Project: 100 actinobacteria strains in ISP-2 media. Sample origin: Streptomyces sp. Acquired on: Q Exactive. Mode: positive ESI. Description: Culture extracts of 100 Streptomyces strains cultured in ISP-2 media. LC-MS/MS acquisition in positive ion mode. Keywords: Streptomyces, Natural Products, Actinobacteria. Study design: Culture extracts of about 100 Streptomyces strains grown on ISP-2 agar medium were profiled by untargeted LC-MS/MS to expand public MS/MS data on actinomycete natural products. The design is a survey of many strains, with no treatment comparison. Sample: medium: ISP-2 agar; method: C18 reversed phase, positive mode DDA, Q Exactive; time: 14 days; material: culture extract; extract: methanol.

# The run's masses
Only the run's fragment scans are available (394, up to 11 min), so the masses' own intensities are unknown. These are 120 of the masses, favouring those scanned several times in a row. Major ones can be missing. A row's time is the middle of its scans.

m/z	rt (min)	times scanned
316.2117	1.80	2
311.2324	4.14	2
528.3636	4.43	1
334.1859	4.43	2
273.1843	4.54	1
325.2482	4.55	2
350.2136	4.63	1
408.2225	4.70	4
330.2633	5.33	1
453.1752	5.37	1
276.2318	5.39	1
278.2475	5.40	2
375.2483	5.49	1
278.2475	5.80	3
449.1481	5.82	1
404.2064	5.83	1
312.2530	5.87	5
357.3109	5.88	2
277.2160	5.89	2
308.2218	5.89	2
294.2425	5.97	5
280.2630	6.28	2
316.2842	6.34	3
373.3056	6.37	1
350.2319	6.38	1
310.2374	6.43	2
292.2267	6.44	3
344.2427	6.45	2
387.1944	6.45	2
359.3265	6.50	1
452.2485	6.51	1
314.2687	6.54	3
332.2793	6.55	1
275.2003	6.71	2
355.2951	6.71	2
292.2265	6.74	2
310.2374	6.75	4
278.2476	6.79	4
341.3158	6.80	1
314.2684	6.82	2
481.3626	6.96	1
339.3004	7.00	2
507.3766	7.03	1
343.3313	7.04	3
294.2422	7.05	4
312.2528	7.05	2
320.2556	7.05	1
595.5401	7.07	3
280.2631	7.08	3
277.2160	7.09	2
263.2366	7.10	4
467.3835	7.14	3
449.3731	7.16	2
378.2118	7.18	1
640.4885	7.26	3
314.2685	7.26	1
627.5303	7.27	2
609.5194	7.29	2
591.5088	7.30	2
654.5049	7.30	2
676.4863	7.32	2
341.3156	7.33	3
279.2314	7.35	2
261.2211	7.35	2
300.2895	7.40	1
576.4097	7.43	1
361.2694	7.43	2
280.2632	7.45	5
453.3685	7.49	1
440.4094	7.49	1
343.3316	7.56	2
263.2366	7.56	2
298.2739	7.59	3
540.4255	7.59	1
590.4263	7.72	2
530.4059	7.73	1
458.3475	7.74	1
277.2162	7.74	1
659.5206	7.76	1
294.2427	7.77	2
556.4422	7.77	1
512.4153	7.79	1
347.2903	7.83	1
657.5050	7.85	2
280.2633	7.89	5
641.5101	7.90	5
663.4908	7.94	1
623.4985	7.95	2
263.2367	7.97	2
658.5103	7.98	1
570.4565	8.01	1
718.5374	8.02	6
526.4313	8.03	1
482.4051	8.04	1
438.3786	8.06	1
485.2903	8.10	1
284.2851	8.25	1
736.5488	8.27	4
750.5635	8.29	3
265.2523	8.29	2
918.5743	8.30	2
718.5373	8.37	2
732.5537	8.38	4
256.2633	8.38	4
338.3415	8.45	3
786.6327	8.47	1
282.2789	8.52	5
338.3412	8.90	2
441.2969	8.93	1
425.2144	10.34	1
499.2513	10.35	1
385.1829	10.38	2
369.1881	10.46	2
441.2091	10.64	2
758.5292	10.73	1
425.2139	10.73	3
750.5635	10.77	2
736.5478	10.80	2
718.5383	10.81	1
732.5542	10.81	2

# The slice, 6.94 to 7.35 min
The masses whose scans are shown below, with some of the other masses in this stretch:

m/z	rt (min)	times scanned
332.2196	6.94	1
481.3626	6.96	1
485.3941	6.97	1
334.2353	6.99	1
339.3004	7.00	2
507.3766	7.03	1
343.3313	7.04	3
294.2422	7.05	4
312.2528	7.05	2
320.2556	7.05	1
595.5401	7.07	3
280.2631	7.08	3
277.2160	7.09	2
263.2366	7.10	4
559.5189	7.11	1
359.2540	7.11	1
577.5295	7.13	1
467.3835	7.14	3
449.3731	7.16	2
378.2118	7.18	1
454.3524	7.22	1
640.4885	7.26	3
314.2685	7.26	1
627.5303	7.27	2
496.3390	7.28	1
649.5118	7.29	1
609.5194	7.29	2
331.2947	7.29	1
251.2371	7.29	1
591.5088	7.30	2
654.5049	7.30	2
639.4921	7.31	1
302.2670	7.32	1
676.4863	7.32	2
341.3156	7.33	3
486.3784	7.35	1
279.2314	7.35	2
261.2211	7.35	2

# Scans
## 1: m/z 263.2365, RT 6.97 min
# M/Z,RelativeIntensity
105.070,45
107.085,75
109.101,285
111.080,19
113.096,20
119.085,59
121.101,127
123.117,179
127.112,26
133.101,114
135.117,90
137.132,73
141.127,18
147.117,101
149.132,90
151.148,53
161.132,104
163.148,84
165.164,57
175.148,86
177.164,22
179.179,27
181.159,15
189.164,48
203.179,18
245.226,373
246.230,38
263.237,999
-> Composition C18H31O+; not identified further. Likely class: Fatty Acyls.
Peak assignments:
- 263.237 = precursor
- 245.226 = C18H29+ (loss of H2O)
- 203.179 = C15H23+ (loss of C3H8O)
- 189.164 = C14H21+ (loss of C4H10O)
- 181.159 = C12H21O+ (loss of C6H10)
- 179.179 = C13H23+ (loss of C5H8O)
- 177.164 = C13H21+ (loss of C5H10O)
- 175.148 = C13H19+ (loss of C5H12O)
- 165.164 = C12H21+ (loss of C6H10O)
- 163.148 = C12H19+
- 161.132 = C12H17+
- 151.148 = C11H19+
- 149.132 = C11H17+
- 147.117 = C11H15+
- 141.127 = C9H17O+
- 137.132 = C10H17+
- 127.112 = C8H15O+
- 119.085 = C9H11+
- 113.096 = C7H13O+
- 111.080 = C7H11O+
- 109.101 = C8H13+
- 107.085 = C8H11+
- 105.070 = C8H9+

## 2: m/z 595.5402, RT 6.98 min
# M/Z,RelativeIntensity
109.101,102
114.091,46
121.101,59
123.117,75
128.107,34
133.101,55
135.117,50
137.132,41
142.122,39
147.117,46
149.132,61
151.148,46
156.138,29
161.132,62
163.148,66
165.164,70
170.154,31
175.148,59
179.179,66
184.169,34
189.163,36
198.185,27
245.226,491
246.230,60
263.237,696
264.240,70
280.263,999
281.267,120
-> Ion formula probably C36H71N2O4+.
Peak assignments:
- 280.263 = C18H34NO+
- 263.237 = C18H31O+
- 245.226 = C18H29+
- 179.179 = C13H23+
- 175.148 = C13H19+
- 165.164 = C12H21+
- 163.148 = C12H19+
- 161.132 = C12H17+
- 151.148 = C11H19+
- 149.132 = C11H17+
- 147.117 = C11H15+
- 137.132 = C10H17+
- 114.091 = C6H12NO+
- 109.101 = C8H13+

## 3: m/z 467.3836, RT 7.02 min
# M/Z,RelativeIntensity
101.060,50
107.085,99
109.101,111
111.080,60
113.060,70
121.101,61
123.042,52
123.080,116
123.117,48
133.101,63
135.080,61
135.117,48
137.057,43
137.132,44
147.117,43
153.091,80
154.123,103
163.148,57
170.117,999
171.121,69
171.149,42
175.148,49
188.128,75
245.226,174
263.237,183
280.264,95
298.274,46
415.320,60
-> Ion formula probably C27H51N2O4+. Another ion of the same compound would help confirm this.
Peak assignments:
- 298.274 = C18H36NO2+
- 280.264 = C18H34NO+
- 263.237 = C18H31O+
- 245.226 = C18H29+
- 188.128 = C9H18NO3+
- 175.148 = C13H19+
- 171.149 = C9H19N2O+
- 170.117 = C9H16NO2+
- 163.148 = C12H19+
- 154.123 = C9H16NO+
- 153.091 = C9H13O2+
- 147.117 = C11H15+
- 137.132 = C10H17+
- 135.080 = C9H11O+
- 113.060 = C6H9O2+
- 111.080 = C7H11O+
- 109.101 = C8H13+
- 107.085 = C8H11+
- 101.060 = C5H9O2+

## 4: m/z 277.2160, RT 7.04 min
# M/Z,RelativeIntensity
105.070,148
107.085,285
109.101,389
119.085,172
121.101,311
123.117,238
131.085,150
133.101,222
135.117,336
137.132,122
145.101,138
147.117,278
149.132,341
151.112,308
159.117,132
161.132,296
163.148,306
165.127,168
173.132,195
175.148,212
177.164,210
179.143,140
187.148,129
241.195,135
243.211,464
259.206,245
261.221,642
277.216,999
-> Composition C18H29O2+; not identified further.
Peak assignments:
- 277.216 = precursor
- 259.206 = C18H27O+ (loss of H2O)
- 241.195 = C18H25+ (loss of 2 H2O)
- 187.148 = C14H19+ (loss of C4H10O2)
- 179.143 = C12H19O+ (loss of C6H10O)
- 177.164 = C13H21+
- 175.148 = C13H19+
- 173.132 = C13H17+
- 165.127 = C11H17O+
- 163.148 = C12H19+
- 161.132 = C12H17+
- 159.117 = C12H15+
- 151.112 = C10H15O+
- 149.132 = C11H17+
- 147.117 = C11H15+
- 145.101 = C11H13+
- 137.132 = C10H17+
- 131.085 = C10H11+
- 119.085 = C9H11+
- 109.101 = C8H13+
- 107.085 = C8H11+
- 105.070 = C8H9+

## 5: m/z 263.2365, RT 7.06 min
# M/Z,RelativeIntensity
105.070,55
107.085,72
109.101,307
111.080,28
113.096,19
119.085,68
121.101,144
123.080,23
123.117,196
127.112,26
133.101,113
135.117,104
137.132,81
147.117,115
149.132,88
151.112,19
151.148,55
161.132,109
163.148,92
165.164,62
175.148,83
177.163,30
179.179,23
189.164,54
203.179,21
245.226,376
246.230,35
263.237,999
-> Composition C18H31O+; not identified further. Likely class: Fatty Acyls. This scan alone may not settle the call.
Peak assignments:
- 263.237 = precursor
- 245.226 = C18H29+ (loss of H2O)
- 203.179 = C15H23+ (loss of C3H8O)
- 189.164 = C14H21+ (loss of C4H10O)
- 179.179 = C13H23+ (loss of C5H8O)
- 177.163 = C13H21+ (loss of C5H10O)
- 175.148 = C13H19+ (loss of C5H12O)
- 165.164 = C12H21+ (loss of C6H10O)
- 163.148 = C12H19+
- 161.132 = C12H17+
- 151.148 = C11H19+
- 151.112 = C10H15O+
- 149.132 = C11H17+
- 147.117 = C11H15+
- 137.132 = C10H17+
- 127.112 = C8H15O+
- 119.085 = C9H11+
- 113.096 = C7H13O+
- 111.080 = C7H11O+
- 109.101 = C8H13+
- 107.085 = C8H11+
- 105.070 = C8H9+

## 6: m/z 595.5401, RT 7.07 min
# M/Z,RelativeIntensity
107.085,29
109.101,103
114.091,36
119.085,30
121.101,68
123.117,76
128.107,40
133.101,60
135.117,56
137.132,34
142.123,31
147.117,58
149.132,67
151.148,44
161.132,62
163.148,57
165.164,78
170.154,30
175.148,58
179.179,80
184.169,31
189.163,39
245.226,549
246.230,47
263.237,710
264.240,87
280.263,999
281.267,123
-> Ion formula probably C36H71N2O4+.
Peak assignments:
- 280.263 = C18H34NO+
- 263.237 = C18H31O+
- 245.226 = C18H29+
- 179.179 = C13H23+
- 175.148 = C13H19+
- 165.164 = C12H21+
- 163.148 = C12H19+
- 161.132 = C12H17+
- 151.148 = C11H19+
- 149.132 = C11H17+
- 147.117 = C11H15+
- 128.107 = C7H14NO+
- 109.101 = C8H13+

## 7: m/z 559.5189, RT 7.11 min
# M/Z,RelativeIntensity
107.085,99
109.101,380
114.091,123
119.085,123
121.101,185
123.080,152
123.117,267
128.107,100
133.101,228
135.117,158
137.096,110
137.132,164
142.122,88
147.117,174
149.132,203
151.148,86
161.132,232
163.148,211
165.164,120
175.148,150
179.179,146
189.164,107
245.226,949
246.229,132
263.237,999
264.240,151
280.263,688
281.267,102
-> Composition C36H67N2O2+; not identified further.
Peak assignments:
- 280.263 = C18H34NO+
- 263.237 = C18H31O+
- 245.226 = C18H29+
- 189.164 = C14H21+
- 179.179 = C13H23+
- 175.148 = C13H19+
- 165.164 = C12H21+
- 163.148 = C12H19+
- 161.132 = C12H17+
- 151.148 = C11H19+
- 149.132 = C11H17+
- 147.117 = C11H15+
- 142.122 = C8H16NO+
- 137.132 = C10H17+
- 128.107 = C7H14NO+
- 119.085 = C9H11+
- 114.091 = C6H12NO+
- 109.101 = C8H13+
- 107.085 = C8H11+

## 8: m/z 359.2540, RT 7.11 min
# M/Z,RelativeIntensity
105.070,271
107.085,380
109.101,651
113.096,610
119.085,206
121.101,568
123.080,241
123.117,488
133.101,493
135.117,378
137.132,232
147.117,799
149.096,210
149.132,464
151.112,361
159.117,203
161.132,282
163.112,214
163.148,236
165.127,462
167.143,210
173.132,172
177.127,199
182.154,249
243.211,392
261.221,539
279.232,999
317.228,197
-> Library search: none. Ranked ion formulas (unconfirmed): C18H35N2O5+ 0.35. By mass alone: 163.148 C12H19+, 161.132 C12H17+, 159.117 C12H15+, 149.132 C11H17+, 147.117 C11H15+, 137.132 C10H17+, 119.085 C9H11+, 109.101 C8H13+, 107.085 C8H11+, 105.070 C8H9+.

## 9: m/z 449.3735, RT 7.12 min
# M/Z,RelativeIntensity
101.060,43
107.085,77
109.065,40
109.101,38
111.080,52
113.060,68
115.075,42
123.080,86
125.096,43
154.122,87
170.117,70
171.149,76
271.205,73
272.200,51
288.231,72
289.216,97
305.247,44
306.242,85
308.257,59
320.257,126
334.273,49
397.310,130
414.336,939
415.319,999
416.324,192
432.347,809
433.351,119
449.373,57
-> Composition C27H49N2O3+; not identified further.
Peak assignments:
- 449.373 = precursor
- 432.347 = C27H46NO3+ (loss of NH3)
- 414.336 = C27H44NO2+ (loss of H2O + NH3)
- 334.273 = C21H36NO2+
- 320.257 = C20H34NO2+
- 308.257 = C19H34NO2+
- 306.242 = C19H32NO2+
- 305.247 = C20H33O2+
- 289.216 = C19H29O2+
- 288.231 = C19H30NO+
- 171.149 = C9H19N2O+
- 170.117 = C9H16NO2+
- 154.122 = C9H16NO+
- 125.096 = C8H13O+
- 115.075 = C6H11O2+
- 113.060 = C6H9O2+
- 111.080 = C7H11O+
- 109.065 = C7H9O+
- 107.085 = C8H11+
- 101.060 = C5H9O2+

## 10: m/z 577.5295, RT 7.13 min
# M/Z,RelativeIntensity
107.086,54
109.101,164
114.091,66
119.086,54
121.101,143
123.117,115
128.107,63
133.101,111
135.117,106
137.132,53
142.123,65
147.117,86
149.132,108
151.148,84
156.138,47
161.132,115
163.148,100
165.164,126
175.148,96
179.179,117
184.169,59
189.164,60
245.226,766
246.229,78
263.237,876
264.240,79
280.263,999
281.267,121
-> Ion formula probably C36H69N2O3+.
Peak assignments:
- 280.263 = C18H34NO+
- 263.237 = C18H31O+
- 245.226 = C18H29+
- 189.164 = C14H21+
- 184.169 = C11H22NO+
- 179.179 = C13H23+
- 175.148 = C13H19+
- 165.164 = C12H21+
- 163.148 = C12H19+
- 161.132 = C12H17+
- 156.138 = C9H18NO+
- 151.148 = C11H19+
- 149.132 = C11H17+
- 147.117 = C11H15+
- 142.123 = C8H16NO+
- 137.132 = C10H17+
- 128.107 = C7H14NO+
- 119.086 = C9H11+
- 114.091 = C6H12NO+
- 109.101 = C8H13+
- 107.086 = C8H11+

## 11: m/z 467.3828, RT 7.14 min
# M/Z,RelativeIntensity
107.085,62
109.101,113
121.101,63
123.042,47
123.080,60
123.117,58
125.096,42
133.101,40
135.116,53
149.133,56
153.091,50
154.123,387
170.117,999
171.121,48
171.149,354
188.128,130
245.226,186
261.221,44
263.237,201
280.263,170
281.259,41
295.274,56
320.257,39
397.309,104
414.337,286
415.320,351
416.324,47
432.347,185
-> Ion formula probably C27H51N2O4+. Another ion of the same compound would help confirm this.
Peak assignments:
- 432.347 = C27H46NO3+ (loss of H2O + NH3)
- 414.337 = C27H44NO2+ (loss of 2 H2O + NH3)
- 295.274 = C18H35N2O+
- 281.259 = C17H33N2O+
- 280.263 = C18H34NO+
- 263.237 = C18H31O+
- 261.221 = C18H29O+
- 245.226 = C18H29+
- 188.128 = C9H18NO3+
- 171.149 = C9H19N2O+
- 170.117 = C9H16NO2+
- 154.123 = C9H16NO+
- 153.091 = C9H13O2+
- 149.133 = C11H17+
- 125.096 = C8H13O+
- 109.101 = C8H13+
- 107.085 = C8H11+

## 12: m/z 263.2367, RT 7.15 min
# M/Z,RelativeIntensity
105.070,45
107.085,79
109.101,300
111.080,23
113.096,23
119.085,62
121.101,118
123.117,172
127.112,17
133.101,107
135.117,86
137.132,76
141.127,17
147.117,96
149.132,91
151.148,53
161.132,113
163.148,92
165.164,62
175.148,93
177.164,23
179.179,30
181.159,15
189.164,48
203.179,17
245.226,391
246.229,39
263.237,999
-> Composition C18H31O+; not identified further. Likely class: Fatty Acyls. This scan alone may not settle the call.
Peak assignments:
- 263.237 = precursor
- 245.226 = C18H29+ (loss of H2O)
- 203.179 = C15H23+ (loss of C3H8O)
- 189.164 = C14H21+ (loss of C4H10O)
- 179.179 = C13H23+ (loss of C5H8O)
- 177.164 = C13H21+ (loss of C5H10O)
- 175.148 = C13H19+ (loss of C5H12O)
- 165.164 = C12H21+ (loss of C6H10O)
- 163.148 = C12H19+
- 161.132 = C12H17+
- 151.148 = C11H19+
- 149.132 = C11H17+
- 147.117 = C11H15+
- 141.127 = C9H17O+
- 137.132 = C10H17+
- 127.112 = C8H15O+
- 119.085 = C9H11+
- 113.096 = C7H13O+
- 111.080 = C7H11O+
- 109.101 = C8H13+
- 107.085 = C8H11+
- 105.070 = C8H9+

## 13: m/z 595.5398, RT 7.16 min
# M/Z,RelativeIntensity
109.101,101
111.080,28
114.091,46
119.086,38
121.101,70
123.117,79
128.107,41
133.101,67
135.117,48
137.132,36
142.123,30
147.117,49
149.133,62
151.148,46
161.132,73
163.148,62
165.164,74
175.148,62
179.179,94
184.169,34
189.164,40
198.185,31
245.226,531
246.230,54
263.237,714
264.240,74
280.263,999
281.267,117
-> Ion formula probably C36H71N2O4+.
Peak assignments:
- 280.263 = C18H34NO+
- 263.237 = C18H31O+
- 245.226 = C18H29+
- 189.164 = C14H21+
- 179.179 = C13H23+
- 175.148 = C13H19+
- 165.164 = C12H21+
- 163.148 = C12H19+
- 161.132 = C12H17+
- 151.148 = C11H19+
- 149.133 = C11H17+
- 147.117 = C11H15+
- 128.107 = C7H14NO+
- 114.091 = C6H12NO+
- 109.101 = C8H13+

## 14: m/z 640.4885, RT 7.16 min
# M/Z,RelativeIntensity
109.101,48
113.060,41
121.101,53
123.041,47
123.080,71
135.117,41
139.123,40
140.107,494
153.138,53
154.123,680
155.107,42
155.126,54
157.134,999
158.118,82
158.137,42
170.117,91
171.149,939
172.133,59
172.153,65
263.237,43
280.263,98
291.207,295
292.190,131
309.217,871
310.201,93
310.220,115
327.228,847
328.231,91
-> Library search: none. Formula: undetermined. By mass alone: 158.118 C8H16NO2+, 153.138 C9H17N2+.

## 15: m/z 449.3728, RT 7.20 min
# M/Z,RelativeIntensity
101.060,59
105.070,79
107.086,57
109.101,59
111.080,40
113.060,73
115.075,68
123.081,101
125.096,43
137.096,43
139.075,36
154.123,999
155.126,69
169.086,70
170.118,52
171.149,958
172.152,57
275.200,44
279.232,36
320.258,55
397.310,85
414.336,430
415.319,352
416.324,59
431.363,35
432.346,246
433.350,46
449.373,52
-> Ion formula probably C27H49N2O3+.
Peak assignments:
- 449.373 = precursor
- 432.346 = C27H46NO3+ (loss of NH3)
- 414.336 = C27H44NO2+ (loss of H2O + NH3)
- 320.258 = C20H34NO2+
- 275.200 = C18H27O2+
- 171.149 = C9H19N2O+
- 170.118 = C9H16NO2+
- 169.086 = C9H13O3+
- 154.123 = C9H16NO+
- 125.096 = C8H13O+
- 115.075 = C6H11O2+
- 113.060 = C6H9O2+
- 109.101 = C8H13+
- 107.086 = C8H11+
- 105.070 = C8H9+
- 101.060 = C5H9O2+

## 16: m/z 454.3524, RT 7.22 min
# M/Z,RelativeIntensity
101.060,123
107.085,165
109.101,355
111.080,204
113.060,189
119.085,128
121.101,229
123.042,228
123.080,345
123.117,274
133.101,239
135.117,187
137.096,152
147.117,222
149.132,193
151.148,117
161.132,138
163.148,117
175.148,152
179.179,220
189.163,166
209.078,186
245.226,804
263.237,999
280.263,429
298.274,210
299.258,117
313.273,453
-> Ion formula probably C26H48NO5+.
Peak assignments:
- 313.273 = C19H37O3+
- 299.258 = C18H35O3+
- 298.274 = C18H36NO2+
- 280.263 = C18H34NO+
- 263.237 = C18H31O+
- 245.226 = C18H29+
- 189.163 = C14H21+
- 179.179 = C13H23+
- 175.148 = C13H19+
- 163.148 = C12H19+
- 161.132 = C12H17+
- 151.148 = C11H19+
- 149.132 = C11H17+
- 147.117 = C11H15+
- 119.085 = C9H11+
- 113.060 = C6H9O2+
- 111.080 = C7H11O+
- 109.101 = C8H13+
- 107.085 = C8H11+
- 101.060 = C5H9O2+

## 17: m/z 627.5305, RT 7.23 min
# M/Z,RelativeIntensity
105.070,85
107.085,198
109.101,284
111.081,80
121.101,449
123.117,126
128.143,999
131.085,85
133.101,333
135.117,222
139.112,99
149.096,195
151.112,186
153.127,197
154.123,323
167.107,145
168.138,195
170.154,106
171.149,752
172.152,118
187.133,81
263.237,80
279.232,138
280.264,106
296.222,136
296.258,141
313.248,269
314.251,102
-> Ion formula probably C36H71N2O6+.
Peak assignments:
- 313.248 = C17H33N2O3+
- 296.258 = C18H34NO2+
- 296.222 = C17H30NO3+
- 280.264 = C18H34NO+
- 279.232 = C18H31O2+
- 263.237 = C18H31O+
- 187.133 = C10H19O3+
- 171.149 = C9H19N2O+
- 170.154 = C10H20NO+
- 168.138 = C10H18NO+
- 167.107 = C10H15O2+
- 154.123 = C9H16NO+
- 153.127 = C10H17O+
- 151.112 = C10H15O+
- 149.096 = C10H13O+
- 139.112 = C9H15O+
- 131.085 = C10H11+
- 128.143 = C8H18N+
- 111.081 = C7H11O+
- 109.101 = C8H13+
- 107.085 = C8H11+
- 105.070 = C8H9+

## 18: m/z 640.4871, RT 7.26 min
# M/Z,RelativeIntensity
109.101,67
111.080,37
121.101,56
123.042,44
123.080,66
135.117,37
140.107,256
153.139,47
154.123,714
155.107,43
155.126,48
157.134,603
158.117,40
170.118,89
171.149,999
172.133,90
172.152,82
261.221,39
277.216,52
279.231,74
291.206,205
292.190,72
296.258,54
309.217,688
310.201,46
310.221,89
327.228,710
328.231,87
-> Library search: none. Formula: undetermined. By mass alone: 109.101 C8H13+.

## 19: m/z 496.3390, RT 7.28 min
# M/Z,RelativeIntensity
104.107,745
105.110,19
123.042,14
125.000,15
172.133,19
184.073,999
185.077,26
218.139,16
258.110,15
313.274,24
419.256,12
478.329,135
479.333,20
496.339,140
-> Lipid: LPC 16:0 (C24H50NO7P, [M+H]+). The spectrum gives chain length, not branching or attachment site.
Peak assignments:
- 496.339 = precursor
- 478.329 = C24H49NO6P+ (loss of H2O)
- 184.073 = C5H15NO4P+
- 104.107 = C5H14NO+

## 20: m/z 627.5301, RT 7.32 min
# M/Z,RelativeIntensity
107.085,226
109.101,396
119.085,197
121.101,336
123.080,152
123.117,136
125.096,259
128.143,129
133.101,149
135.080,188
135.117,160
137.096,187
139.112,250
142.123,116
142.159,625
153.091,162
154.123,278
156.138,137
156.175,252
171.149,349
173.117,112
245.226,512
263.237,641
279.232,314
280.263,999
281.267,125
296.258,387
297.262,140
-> Ion formula probably C36H71N2O6+.
Peak assignments:
- 296.258 = C18H34NO2+
- 280.263 = C18H34NO+
- 279.232 = C18H31O2+
- 263.237 = C18H31O+
- 245.226 = C18H29+
- 173.117 = C9H17O3+
- 171.149 = C9H19N2O+
- 156.175 = C10H22N+
- 156.138 = C9H18NO+
- 154.123 = C9H16NO+
- 153.091 = C9H13O2+
- 142.159 = C9H20N+
- 142.123 = C8H16NO+
- 139.112 = C9H15O+
- 135.080 = C9H11O+
- 128.143 = C8H18N+
- 125.096 = C8H13O+
- 119.085 = C9H11+
- 109.101 = C8H13+
- 107.085 = C8H11+

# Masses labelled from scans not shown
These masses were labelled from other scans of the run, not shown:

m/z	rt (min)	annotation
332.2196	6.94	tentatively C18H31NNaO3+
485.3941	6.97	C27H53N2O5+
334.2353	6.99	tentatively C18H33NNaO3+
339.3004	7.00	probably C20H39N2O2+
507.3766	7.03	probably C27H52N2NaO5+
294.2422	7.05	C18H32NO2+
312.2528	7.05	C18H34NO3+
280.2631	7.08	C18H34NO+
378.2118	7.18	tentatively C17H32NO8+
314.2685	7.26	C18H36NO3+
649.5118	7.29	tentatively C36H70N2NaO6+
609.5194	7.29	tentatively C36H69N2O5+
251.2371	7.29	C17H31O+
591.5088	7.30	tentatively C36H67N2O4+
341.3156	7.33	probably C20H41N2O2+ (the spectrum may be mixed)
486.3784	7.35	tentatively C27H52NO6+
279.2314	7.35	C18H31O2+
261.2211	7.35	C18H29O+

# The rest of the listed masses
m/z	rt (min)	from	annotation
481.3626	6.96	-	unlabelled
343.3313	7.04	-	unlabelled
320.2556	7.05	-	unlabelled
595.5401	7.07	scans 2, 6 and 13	tentatively C36H71N2O4+
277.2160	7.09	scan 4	C18H29O2+
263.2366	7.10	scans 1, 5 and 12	C18H31O+
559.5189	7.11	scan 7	C36H67N2O2+
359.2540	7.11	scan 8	unlabelled
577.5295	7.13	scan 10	tentatively C36H69N2O3+
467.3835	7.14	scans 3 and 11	tentatively C27H51N2O4+
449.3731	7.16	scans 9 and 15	C27H49N2O3+
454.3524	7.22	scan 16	tentatively C26H48NO5+
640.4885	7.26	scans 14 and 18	unlabelled
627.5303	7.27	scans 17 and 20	tentatively C36H71N2O6+
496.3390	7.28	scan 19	LPC 16:0, C24H50NO7P [M+H]+
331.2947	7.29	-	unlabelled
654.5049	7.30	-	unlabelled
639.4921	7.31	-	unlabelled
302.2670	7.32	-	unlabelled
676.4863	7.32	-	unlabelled